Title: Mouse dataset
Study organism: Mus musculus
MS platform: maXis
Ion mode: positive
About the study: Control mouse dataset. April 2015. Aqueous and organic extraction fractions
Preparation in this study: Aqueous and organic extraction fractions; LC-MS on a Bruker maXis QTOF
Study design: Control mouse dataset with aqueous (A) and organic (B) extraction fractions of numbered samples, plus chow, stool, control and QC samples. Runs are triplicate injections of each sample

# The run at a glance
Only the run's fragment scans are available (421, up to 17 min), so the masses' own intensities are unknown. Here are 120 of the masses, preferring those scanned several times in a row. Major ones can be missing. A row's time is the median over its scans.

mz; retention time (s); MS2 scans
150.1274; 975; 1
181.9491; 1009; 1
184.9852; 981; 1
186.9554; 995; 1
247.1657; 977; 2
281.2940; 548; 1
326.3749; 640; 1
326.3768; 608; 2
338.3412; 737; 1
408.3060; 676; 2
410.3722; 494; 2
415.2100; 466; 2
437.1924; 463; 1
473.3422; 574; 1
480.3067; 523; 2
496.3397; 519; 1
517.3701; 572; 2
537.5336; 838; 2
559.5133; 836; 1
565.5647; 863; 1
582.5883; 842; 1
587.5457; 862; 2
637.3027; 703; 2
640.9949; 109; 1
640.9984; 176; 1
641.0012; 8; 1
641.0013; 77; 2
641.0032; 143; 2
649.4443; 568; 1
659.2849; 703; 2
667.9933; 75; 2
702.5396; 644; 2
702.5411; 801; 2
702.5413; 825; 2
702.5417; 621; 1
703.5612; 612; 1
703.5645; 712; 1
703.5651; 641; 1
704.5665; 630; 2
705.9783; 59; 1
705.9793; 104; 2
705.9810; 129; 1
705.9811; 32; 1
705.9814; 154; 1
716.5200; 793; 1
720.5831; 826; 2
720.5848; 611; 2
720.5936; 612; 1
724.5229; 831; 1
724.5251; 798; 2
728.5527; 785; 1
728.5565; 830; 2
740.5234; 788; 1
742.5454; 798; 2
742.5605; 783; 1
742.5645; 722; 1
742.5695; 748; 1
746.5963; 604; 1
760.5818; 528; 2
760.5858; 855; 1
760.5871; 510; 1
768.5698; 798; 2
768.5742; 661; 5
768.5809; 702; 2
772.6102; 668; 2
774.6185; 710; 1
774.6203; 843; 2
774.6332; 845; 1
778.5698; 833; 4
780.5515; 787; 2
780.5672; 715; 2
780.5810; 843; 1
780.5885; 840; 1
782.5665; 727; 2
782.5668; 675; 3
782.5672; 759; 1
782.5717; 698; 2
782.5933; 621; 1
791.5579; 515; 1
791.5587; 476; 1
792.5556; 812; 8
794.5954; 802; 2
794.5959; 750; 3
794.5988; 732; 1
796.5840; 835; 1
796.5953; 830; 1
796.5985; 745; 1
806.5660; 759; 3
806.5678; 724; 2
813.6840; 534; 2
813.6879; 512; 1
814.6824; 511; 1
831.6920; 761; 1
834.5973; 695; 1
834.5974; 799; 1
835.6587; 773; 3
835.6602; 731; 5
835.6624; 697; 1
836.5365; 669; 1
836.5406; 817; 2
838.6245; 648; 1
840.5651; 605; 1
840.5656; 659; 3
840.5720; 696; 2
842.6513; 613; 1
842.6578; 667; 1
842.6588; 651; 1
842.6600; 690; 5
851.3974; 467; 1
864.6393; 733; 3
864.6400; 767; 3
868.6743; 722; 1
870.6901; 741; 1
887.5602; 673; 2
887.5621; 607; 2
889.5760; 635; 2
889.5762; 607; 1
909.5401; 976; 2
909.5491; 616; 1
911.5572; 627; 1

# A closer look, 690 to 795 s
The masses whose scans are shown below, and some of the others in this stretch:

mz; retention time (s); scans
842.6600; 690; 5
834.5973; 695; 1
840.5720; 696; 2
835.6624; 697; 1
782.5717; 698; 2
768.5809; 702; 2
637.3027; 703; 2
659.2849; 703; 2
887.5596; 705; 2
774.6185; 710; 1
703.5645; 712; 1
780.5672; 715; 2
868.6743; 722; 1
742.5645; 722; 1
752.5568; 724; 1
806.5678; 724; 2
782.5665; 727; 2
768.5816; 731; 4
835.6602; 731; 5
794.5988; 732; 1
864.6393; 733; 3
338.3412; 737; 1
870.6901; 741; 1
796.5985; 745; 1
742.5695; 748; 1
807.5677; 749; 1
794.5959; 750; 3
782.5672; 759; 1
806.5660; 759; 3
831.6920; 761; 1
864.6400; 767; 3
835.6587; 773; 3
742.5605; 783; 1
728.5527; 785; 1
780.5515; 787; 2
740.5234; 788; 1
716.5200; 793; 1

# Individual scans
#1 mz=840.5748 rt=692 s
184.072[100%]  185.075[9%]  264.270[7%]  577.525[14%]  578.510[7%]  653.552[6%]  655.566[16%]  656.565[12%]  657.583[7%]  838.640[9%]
Tentatively the lipid PS 40:4 (C46H82NO10P, [M+H]+). Confidence 0.57.
Peak formulas, by exact mass:
- 657.583 C43H77O4+ (C3H6NO6P lost)
- 655.566 C43H75O4+ (C3H8NO6P lost)
- 653.552 C43H73O4+ (C3H10NO6P lost)
- 578.510 C36H68NO4+

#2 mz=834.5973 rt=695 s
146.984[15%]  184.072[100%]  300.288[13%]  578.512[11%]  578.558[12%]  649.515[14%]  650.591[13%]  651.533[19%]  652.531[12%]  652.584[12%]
Likely formula C48H84NO8P ([M+H]+, ion C48H85NO8P+). Confidence 0.81.
Peak formulas, by exact mass:
- 652.531 C42H70NO4+ (C6H15O4P lost)
- 578.512 C36H68NO4+
- 300.288 C18H38NO2+
- 146.984 C4H4O4P+

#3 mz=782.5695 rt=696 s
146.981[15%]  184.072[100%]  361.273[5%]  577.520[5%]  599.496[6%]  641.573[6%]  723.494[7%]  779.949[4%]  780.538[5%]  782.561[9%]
Probably PC 36:4, C44H80NO8P, as [M+H]+. Confidence 0.74.
Peak formulas, by exact mass:
- 782.561 precursor
- 723.494 C41H72O8P+ (C3H9N lost)
- 361.273 C23H37O3+

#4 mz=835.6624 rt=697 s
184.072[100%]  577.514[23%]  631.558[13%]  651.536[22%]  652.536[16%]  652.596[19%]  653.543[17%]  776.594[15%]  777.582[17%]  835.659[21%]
Tentatively the lipid SM 44:5;O2 (C49H91N2O6P, [M+H]+). Confidence 0.57.
Peak formulas, by exact mass:
- 835.659 precursor
- 777.582 C45H82N2O6P+ (C4H10 lost)
- 776.594 C46H83NO6P+ (C3H9N lost)
- 651.536 C35H76N2O6P+ (C14H16 lost)

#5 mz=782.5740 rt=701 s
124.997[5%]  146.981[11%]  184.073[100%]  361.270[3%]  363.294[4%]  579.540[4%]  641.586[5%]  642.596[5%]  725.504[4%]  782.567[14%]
Likely formula C44H80NO8P ([M+H]+, ion C44H81NO8P+). This scan alone may not settle the call. Confidence 0.75.
Peak formulas, by exact mass:
- 782.567 precursor
- 641.586 C43H77O3+ (CH4NO5P lost)

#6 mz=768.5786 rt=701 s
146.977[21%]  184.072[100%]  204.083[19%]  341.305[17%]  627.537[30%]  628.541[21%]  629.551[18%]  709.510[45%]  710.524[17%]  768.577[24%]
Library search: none. Formula: undetermined.

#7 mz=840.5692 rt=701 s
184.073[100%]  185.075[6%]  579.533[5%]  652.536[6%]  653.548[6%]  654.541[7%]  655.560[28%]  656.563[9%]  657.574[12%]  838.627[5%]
Probably PS 40:4, C46H82NO10P, as [M+H]+. Confidence 0.74.
Peak formulas, by exact mass:
- 579.533 C37H71O4+

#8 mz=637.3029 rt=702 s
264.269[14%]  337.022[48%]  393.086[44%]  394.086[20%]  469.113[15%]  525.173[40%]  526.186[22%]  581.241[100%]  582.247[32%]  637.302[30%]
Best ion formula, uncertain: C33H51O8P2+. Confidence 0.58.
Peak formulas, by exact mass:
- 637.302 precursor
- 581.241 C29H43O8P2+ (C4H8 lost)
- 526.186 C25H36O8P2+•
- 469.113 C21H27O8P2+ (C12H24 lost)
- 393.086 C15H23O8P2+
- 337.022 C11H15O8P2+
Possible structures for C33H50O8P2 [M+H]+ (probability):
- CC(C)(C)c1ccc(OP2(=O)OCC3(CO2)COP(=O)(Oc2ccc(C(C)(C)C)cc2C(C)(C)C)OC3)c(C(C)(C)C)c1: 0.47
- other: 0.53

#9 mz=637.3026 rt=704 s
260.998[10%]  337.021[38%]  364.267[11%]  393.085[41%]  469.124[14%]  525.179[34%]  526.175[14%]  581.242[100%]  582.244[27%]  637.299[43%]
Best ion formula, uncertain: C33H51O8P2+. Confidence 0.58.
Peak formulas, by exact mass:
- 637.299 precursor
- 581.242 C29H43O8P2+ (C4H8 lost)
- 525.179 C25H35O8P2+ (C8H16 lost)
- 393.085 C15H23O8P2+
Possible structures for C33H50O8P2 [M+H]+ (probability):
- CC(C)(C)c1ccc(OP2(=O)OCC3(CO2)COP(=O)(Oc2ccc(C(C)(C)C)cc2C(C)(C)C)OC3)c(C(C)(C)C)c1: 0.47
- other: 0.53

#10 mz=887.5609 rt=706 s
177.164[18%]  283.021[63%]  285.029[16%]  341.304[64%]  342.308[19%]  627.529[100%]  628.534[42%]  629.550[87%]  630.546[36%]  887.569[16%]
Tentatively the lipid PI 38:4 (C47H83O13P, [M+H]+). Confidence 0.58.
Peak formulas, by exact mass:
- 887.569 precursor
- 629.550 C41H73O4+
- 341.304 C21H41O3+
- 285.029 C15H10O4P+
- 177.164 C13H21+

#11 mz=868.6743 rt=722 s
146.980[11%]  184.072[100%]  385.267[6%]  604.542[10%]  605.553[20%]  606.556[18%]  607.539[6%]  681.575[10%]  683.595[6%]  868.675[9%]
Probably PC 42:3, C50H94NO8P, as [M+H]+. Confidence 0.74.
Peak formulas, by exact mass:
- 868.675 precursor
- 683.595 C45H79O4+
- 681.575 C38H82O7P+ (C12H13NO lost)
- 607.539 C35H76O5P+
- 606.556 C35H77NO4P+
- 604.542 C35H75NO4P+

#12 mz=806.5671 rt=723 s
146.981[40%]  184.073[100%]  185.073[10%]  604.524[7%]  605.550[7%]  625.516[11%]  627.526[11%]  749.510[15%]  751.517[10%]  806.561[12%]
Likely formula C46H80NO8P ([M+H]+, ion C46H81NO8P+). Confidence 0.83. Likely class: Glycerophospholipids.
Peak formulas, by exact mass:
- 806.561 precursor
- 749.510 C43H74O8P+ (C3H7N lost)
- 605.550 C39H73O4+

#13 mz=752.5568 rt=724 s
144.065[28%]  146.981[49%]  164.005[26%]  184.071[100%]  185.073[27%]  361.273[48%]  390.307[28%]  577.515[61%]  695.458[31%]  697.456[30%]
Best ion formula, uncertain: C43H79NO7P+.
Peak formulas, by exact mass:
- 577.515 C37H69O4+ (C6H10NO3P lost)
- 361.273 C23H37O3+
- 144.065 C6H10NO3+

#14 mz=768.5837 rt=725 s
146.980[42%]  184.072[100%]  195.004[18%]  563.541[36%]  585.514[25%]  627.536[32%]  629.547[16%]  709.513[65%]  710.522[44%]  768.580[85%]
Best ion formula, uncertain: C42H84NNaO7P+. Confidence 0.74. Likely class: Glycerophospholipids.
Peak formulas, by exact mass:
- 768.580 precursor
- 709.513 C39H75NaO7P+ (C3H9N lost)
- 627.536 C41H71O4+
- 146.980 C2H5NaO4P+

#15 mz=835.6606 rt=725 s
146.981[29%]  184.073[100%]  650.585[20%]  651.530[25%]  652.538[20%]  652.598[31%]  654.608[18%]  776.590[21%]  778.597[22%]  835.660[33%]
Best ion formula, uncertain: C47H93N2NaO6P+. This scan alone may not settle the call. Confidence 0.84.
Peak formulas, by exact mass:
- 835.660 precursor
- 776.590 C44H84NNaO6P+ (C3H9N lost)

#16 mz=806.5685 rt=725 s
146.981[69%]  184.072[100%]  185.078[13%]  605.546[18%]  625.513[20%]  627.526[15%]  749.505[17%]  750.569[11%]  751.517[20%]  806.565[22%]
Tentatively the lipid PC 38:6 (C46H80NO8P, [M+H]+). Confidence 0.58.
Peak formulas, by exact mass:
- 806.565 precursor
- 751.517 C42H74NO8P+•
- 749.505 C43H74O8P+ (C3H7N lost)
- 605.546 C39H73O4+

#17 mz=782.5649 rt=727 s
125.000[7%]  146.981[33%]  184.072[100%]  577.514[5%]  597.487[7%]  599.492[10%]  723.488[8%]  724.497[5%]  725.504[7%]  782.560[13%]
The ion is C42H82NNaO8P+. Confidence 0.97. Likely class: Glycerophospholipids.
Peak formulas, by exact mass:
- 725.504 C39H75NaO8P+ (C3H7N lost)
- 723.488 C39H73NaO8P+ (C3H9N lost)
- 146.981 C2H5NaO4P+

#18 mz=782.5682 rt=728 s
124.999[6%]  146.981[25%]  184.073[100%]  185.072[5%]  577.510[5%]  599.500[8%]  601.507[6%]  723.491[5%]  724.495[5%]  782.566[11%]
The ion is C42H82NNaO8P+. Confidence 0.97. Likely class: Glycerophospholipids.
Peak formulas, by exact mass:
- 782.566 precursor
- 723.491 C39H73NaO8P+ (C3H9N lost)
- 146.981 C2H5NaO4P+

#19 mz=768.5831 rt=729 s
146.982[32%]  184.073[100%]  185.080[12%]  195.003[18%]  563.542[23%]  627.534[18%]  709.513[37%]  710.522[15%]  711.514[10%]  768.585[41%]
Best ion formula, uncertain: C42H84NNaO7P+. This scan alone may not settle the call. Confidence 0.71.
Peak formulas, by exact mass:
- 768.585 precursor
- 709.513 C39H75NaO7P+ (C3H9N lost)
- 195.003 C3H9NaO6P+
- 185.080 C9H13O4+

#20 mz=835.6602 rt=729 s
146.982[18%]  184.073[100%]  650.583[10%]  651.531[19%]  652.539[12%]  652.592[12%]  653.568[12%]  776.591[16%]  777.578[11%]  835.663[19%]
Best ion formula, uncertain: C47H93N2NaO6P+. Confidence 0.88. Likely class: Sphingolipids. This scan alone may not settle the call.
Peak formulas, by exact mass:
- 835.663 precursor
- 776.591 C44H84NNaO6P+ (C3H9N lost)
- 146.982 C2H5NaO4P+

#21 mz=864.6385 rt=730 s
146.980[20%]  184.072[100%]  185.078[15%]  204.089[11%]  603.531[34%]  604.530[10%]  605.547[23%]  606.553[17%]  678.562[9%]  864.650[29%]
Likely formula C50H90NO8P ([M+H]+, ion C50H91NO8P+). Confidence 0.80. Likely class: Glycerophospholipids. This scan alone may not settle the call.
Peak formulas, by exact mass:
- 864.650 precursor
- 606.553 C35H77NO4P+
- 605.547 C39H73O4+
- 604.530 C38H70NO4+
- 603.531 C39H71O4+

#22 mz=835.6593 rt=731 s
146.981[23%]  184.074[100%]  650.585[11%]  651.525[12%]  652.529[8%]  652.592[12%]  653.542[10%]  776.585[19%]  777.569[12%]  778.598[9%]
The ion is C47H93N2NaO6P+. Confidence 0.91. Likely class: Sphingolipids. This scan alone may not settle the call.
Peak formulas, by exact mass:
- 776.585 C44H84NNaO6P+ (C3H9N lost)
- 146.981 C2H5NaO4P+

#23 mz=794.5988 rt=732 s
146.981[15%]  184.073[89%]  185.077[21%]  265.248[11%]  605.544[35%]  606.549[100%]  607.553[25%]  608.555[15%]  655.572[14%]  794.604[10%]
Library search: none. Formula: undetermined.

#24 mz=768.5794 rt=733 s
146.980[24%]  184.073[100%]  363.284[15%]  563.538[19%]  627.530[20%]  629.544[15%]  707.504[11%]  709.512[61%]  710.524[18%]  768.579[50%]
Best ion formula, uncertain: C42H84NNaO7P+. This scan alone may not settle the call. Confidence 0.61.
Peak formulas, by exact mass:
- 709.512 C39H75NaO7P+ (C3H9N lost)
- 363.284 C21H40NaO3+

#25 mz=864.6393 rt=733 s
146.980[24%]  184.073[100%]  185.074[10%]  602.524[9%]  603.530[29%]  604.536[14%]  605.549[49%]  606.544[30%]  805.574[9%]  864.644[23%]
Likely formula C50H90NO8P ([M+H]+, ion C50H91NO8P+). Confidence 0.75. Likely class: Glycerophospholipids. This scan alone may not settle the call.
Peak formulas, by exact mass:
- 864.644 precursor
- 805.574 C47H82O8P+ (C3H9N lost)
- 606.544 C38H72NO4+
- 605.549 C39H73O4+
- 603.530 C39H71O4+
- 602.524 C35H73NO4P+

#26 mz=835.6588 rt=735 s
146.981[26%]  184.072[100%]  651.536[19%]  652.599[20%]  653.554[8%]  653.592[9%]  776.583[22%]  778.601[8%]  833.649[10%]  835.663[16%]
The ion is C47H93N2NaO6P+. Confidence 0.93. Likely class: Sphingolipids.
Peak formulas, by exact mass:
- 835.663 precursor
- 778.601 C44H86NNaO6P+ (C3H7N lost)
- 146.981 C2H5NaO4P+

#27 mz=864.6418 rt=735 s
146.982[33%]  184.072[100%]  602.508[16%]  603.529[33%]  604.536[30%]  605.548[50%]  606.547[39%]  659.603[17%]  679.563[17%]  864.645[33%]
Tentatively the lipid PC 42:5 (C50H90NO8P, [M+H]+). Confidence 0.57.
Peak formulas, by exact mass:
- 864.645 precursor
- 605.548 C39H73O4+
- 604.536 C35H75NO4P+
- 603.529 C39H71O4+

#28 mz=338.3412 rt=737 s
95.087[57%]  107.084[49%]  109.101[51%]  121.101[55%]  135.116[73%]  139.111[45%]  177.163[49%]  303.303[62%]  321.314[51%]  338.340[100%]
Tentatively the lipid FA 22:1 amide (C22H43NO, [M+H]+). Confidence 0.55.
Peak formulas, by exact mass:
- 338.340 precursor
- 321.314 C22H41O+ (NH3 lost)
- 303.303 C22H39+ (H2O + NH3 lost)
- 177.163 C13H21+
- 139.111 C9H15O+ (C13H29N lost)
- 135.116 C10H15+
- 121.101 C9H13+
- 109.101 C8H13+
- 107.084 C8H11+

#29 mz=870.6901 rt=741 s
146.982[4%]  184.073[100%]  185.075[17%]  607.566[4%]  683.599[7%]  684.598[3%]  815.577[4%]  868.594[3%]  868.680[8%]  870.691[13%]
Likely formula C50H96NO8P ([M+H]+, ion C50H97NO8P+). Confidence 0.80. Likely class: Glycerophospholipids.

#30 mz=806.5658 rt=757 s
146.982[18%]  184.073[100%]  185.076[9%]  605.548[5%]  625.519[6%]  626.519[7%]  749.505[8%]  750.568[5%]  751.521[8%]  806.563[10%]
Likely formula C46H80NO8P ([M+H]+, ion C46H81NO8P+). Confidence 0.90. Likely class: Glycerophospholipids.
Peak formulas, by exact mass:
- 806.563 precursor
- 751.521 C43H76O8P+ (C3H5N lost)
- 749.505 C43H74O8P+ (C3H7N lost)
- 605.548 C39H73O4+
- 146.982 C4H4O4P+

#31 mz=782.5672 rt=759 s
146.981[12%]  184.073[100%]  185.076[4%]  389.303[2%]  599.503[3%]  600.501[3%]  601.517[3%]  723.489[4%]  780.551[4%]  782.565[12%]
The ion is C42H82NNaO8P+. Confidence 0.97. Likely class: Glycerophospholipids.
Peak formulas, by exact mass:
- 782.565 precursor
- 723.489 C39H73NaO8P+ (C3H9N lost)
- 146.981 C2H5NaO4P+

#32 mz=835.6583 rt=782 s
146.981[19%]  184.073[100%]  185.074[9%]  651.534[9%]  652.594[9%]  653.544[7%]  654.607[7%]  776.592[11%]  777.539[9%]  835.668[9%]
The ion is C47H93N2NaO6P+. Confidence 0.93. Likely class: Sphingolipids.
Peak formulas, by exact mass:
- 835.668 precursor
- 776.592 C44H84NNaO6P+ (C3H9N lost)
- 146.981 C2H5NaO4P+

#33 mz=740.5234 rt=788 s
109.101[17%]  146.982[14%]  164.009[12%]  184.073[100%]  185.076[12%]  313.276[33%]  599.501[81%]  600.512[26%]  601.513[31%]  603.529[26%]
The ion is C41H75NO8P+. Confidence 0.98. Likely class: Glycerophospholipids.
Peak formulas, by exact mass:
- 600.512 C35H71NO4P+ (C6H4O4 lost)
- 599.501 C39H67O4+ (C2H8NO4P lost)
- 313.276 C22H35N+•
- 164.009 C4H7NO4P+
- 109.101 C8H13+

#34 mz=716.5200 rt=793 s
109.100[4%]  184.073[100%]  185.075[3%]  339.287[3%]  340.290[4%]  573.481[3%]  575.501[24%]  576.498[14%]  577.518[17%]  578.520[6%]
The ion is C39H75NO8P+. Confidence 1.00. Likely class: Glycerophospholipids.
Peak formulas, by exact mass:
- 577.518 C37H69O4+ (C2H6NO4P lost)
- 576.498 C36H66NO4+ (C3H9O4P lost)
- 575.501 C37H67O4+ (C2H8NO4P lost)
- 109.100 C8H13+

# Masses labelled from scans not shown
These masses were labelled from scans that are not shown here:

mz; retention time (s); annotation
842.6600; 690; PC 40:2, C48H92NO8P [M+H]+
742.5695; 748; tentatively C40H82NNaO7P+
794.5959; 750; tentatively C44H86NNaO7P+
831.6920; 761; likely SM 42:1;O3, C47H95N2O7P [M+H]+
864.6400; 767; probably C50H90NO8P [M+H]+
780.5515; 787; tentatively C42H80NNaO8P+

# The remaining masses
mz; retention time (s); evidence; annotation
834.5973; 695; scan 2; probably C48H84NO8P [M+H]+
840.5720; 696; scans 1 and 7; likely PS 40:4, C46H82NO10P [M+H]+
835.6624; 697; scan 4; tentatively SM 44:5;O2, C49H91N2O6P [M+H]+
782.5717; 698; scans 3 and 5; likely PC 36:4, C44H80NO8P [M+H]+
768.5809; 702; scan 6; unlabelled
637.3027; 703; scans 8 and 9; tentatively C33H51O8P2+
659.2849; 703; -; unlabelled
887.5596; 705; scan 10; tentatively PI 38:4, C47H83O13P [M+H]+
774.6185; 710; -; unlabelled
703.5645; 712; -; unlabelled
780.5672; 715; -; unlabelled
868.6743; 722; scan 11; likely PC 42:3, C50H94NO8P [M+H]+
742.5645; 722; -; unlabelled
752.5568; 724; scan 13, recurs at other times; tentatively C43H79NO7P+ (perhaps background, or a peak's tail)
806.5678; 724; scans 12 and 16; tentatively PC 38:6, C46H80NO8P [M+H]+
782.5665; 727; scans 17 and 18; C42H82NNaO8P+
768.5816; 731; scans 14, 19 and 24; tentatively C42H84NNaO7P+
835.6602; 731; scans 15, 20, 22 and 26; tentatively C47H93N2NaO6P+
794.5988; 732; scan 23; unlabelled
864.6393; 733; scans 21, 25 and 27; tentatively PC 42:5, C50H90NO8P [M+H]+
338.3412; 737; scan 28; tentatively FA 22:1 amide, C22H43NO [M+H]+, usually a lab contaminant
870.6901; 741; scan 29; probably C50H96NO8P [M+H]+
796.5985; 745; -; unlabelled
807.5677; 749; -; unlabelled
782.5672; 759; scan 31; C42H82NNaO8P+
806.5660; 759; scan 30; probably C46H80NO8P [M+H]+
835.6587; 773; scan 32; C47H93N2NaO6P+
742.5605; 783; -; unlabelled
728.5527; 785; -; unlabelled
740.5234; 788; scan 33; C41H75NO8P+
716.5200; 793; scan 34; C39H75NO8P+